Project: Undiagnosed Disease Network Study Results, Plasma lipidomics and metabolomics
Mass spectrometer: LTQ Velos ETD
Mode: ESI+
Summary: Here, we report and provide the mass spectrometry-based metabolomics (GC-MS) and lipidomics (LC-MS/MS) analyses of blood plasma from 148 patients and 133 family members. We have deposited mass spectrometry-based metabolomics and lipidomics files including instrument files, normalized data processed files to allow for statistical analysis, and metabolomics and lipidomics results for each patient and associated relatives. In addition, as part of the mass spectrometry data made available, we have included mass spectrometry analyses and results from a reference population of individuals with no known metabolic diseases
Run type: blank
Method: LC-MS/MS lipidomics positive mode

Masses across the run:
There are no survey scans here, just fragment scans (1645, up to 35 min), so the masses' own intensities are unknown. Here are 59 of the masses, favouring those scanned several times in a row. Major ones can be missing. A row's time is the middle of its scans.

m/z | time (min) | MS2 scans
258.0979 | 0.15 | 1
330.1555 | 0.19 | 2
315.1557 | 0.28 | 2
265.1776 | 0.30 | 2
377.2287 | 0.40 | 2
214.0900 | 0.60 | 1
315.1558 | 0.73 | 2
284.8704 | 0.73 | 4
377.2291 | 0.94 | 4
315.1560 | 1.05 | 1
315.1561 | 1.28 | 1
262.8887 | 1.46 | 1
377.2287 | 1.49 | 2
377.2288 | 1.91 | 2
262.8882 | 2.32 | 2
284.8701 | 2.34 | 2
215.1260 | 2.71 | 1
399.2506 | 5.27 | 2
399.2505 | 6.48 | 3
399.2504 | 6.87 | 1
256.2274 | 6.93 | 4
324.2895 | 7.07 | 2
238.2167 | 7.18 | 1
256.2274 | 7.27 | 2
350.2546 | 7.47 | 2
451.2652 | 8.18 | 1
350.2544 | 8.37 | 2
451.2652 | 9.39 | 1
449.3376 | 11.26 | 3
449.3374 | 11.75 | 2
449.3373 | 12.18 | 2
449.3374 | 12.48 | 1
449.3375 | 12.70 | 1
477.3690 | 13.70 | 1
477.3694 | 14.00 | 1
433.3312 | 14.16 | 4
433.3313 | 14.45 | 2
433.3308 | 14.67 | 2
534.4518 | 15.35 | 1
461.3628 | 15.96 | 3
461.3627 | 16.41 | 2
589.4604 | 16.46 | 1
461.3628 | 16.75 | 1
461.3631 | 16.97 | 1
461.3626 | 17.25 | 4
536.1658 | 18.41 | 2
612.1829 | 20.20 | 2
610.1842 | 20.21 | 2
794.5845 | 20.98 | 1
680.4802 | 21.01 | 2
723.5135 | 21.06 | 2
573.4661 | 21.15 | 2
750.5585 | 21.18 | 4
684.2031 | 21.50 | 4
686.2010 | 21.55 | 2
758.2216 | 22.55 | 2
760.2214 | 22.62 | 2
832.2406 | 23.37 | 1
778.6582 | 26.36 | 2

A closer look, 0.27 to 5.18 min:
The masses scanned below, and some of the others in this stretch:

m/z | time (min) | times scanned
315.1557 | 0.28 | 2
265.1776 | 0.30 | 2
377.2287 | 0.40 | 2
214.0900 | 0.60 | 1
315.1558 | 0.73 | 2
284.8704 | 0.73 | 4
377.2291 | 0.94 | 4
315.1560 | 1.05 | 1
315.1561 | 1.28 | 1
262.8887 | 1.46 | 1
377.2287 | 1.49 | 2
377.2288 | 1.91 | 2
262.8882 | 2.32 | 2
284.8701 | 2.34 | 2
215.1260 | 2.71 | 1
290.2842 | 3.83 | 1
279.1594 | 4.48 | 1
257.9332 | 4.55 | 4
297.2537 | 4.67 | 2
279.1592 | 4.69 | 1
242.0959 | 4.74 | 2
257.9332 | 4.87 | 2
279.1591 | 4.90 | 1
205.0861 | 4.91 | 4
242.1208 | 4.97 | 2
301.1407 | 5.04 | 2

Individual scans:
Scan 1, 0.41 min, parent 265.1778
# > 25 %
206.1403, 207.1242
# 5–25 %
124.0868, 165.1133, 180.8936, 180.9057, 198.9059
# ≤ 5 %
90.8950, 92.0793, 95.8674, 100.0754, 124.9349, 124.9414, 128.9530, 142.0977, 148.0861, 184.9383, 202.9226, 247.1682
Unknown.

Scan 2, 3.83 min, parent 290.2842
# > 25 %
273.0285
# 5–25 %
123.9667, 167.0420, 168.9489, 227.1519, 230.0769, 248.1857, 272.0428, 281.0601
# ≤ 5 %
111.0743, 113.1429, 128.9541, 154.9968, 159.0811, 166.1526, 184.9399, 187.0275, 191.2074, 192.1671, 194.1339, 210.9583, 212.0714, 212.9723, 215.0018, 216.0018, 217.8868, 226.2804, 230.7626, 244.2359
Ion formula probably C20H36N+. Much of the strong signal is not assigned to this ion.

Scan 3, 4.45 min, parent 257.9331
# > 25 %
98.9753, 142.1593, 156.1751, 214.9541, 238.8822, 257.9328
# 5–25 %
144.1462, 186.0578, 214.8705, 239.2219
Not annotated.

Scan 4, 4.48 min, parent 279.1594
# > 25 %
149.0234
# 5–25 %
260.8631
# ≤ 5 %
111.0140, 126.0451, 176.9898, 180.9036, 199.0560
Likely formula C16H22O4 ([M+H]+, ion C16H23O4+). Confidence 0.87. Likely class: Benzene and substituted derivatives.

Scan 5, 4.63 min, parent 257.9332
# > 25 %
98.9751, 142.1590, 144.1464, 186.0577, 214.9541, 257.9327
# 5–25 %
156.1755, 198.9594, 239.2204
Not annotated.

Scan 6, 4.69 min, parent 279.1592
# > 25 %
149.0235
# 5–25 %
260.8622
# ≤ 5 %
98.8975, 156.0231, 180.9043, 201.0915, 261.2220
Likely formula C16H22O4 ([M+H]+, ion C16H23O4+). Confidence 0.87.

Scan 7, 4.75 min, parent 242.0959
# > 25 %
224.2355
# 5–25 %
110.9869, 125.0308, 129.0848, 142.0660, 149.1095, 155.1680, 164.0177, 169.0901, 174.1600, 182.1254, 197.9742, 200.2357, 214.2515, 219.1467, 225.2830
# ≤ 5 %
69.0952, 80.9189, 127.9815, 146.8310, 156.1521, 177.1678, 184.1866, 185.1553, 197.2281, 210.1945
Fragments with one fitting formula: 142.0660 C10H8N+.

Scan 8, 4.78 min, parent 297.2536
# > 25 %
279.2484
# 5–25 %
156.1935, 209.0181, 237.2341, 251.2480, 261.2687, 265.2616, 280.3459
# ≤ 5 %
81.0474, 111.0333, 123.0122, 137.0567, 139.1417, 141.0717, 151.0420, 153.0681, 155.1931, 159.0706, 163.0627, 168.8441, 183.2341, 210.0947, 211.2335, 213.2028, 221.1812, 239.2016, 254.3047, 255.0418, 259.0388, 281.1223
Neutral losses: C2H4O2 to 237.2341. Fragments: 251.2480 C16H31N2+, 237.2341 C15H29N2+. Ion formula probably C17H33N2O2+. Much of the strong signal is not assigned to this ion.

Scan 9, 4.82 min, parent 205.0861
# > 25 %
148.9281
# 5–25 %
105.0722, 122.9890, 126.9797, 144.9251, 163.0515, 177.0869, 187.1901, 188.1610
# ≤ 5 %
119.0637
Ion formula probably C12H13O3+. This scan alone may not settle the call. Much of the strong signal is not assigned to this ion.

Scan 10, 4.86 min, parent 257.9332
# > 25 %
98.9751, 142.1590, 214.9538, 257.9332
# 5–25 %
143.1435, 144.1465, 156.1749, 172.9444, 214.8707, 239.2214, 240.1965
Unknown.

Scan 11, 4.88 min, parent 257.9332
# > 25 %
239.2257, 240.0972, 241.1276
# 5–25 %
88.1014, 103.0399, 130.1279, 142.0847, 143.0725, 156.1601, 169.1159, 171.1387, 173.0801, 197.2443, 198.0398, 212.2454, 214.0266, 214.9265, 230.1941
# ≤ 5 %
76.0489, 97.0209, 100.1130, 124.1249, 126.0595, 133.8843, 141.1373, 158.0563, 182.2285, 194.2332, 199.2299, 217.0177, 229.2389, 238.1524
Neutral losses: HNCO to 214.9265.

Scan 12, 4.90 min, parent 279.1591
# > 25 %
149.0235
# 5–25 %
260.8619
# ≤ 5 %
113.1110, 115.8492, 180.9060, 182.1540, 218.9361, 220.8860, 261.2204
Likely formula C16H22O4 ([M+H]+, ion C16H23O4+). Confidence 0.87.

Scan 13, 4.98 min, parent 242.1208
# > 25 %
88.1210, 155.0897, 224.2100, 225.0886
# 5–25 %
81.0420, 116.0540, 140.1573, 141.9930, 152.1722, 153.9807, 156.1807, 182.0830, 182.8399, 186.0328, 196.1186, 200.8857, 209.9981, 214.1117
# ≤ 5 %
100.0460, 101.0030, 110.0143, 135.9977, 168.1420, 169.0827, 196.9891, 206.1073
Ion formula probably C12H20NO2S+. This scan alone may not settle the call. Much of the strong signal is not assigned to this ion.

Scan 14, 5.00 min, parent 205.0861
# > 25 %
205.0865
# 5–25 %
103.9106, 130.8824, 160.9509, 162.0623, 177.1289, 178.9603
Ion formula probably C12H13O3+. This scan alone may not settle the call.

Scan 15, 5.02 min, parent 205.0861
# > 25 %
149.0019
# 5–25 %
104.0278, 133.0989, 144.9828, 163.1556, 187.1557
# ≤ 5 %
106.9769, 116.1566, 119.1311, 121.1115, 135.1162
Ion formula probably C12H13O3+. This scan alone may not settle the call. Much of the strong signal is not assigned to this ion.

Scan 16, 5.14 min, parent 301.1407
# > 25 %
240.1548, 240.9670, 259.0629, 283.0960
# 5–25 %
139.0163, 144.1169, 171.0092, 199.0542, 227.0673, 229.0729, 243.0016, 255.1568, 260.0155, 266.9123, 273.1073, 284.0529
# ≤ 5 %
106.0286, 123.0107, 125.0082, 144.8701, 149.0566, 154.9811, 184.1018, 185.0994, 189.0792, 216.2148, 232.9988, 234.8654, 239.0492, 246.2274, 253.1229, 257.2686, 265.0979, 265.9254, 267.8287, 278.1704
The ion is C16H22NaO4+. Another ion of the same compound would help confirm this. Much of the strong signal is not assigned to this ion.

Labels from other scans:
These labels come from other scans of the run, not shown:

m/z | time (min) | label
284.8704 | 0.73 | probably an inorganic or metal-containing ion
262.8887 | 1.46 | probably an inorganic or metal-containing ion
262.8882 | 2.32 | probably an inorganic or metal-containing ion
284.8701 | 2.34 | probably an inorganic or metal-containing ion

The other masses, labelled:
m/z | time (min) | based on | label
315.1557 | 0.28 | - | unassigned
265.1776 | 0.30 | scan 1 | unassigned
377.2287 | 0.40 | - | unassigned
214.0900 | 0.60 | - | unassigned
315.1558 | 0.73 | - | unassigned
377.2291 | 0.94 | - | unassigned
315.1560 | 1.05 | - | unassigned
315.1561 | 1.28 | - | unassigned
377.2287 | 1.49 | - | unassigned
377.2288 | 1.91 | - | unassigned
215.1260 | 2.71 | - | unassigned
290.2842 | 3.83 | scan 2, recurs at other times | tentatively C20H36N+ (the spectrum may be mixed) (perhaps background, or a peak's tail)
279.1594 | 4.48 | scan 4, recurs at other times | probably C16H22O4 [M+H]+ (perhaps background, or a peak's tail)
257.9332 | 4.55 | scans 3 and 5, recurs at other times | unassigned (perhaps background, or a peak's tail)
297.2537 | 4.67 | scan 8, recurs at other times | tentatively C17H33N2O2+ (the spectrum may be mixed) (perhaps background, or a peak's tail)
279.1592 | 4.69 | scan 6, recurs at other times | probably C16H22O4 [M+H]+ (perhaps background, or a peak's tail)
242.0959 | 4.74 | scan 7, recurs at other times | unassigned (perhaps background, or a peak's tail)
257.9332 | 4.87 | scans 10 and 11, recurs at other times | unassigned (perhaps background, or a peak's tail)
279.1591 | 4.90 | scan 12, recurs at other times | probably C16H22O4 [M+H]+ (perhaps background, or a peak's tail)
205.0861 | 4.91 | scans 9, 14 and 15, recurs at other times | tentatively C12H13O3+ (the spectrum may be mixed) (perhaps background, or a peak's tail)
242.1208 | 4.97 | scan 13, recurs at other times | tentatively C12H20NO2S+ (the spectrum may be mixed) (perhaps background, or a peak's tail)
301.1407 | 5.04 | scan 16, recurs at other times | probably C16H22NaO4+ (the spectrum may be mixed) (perhaps background, or a peak's tail)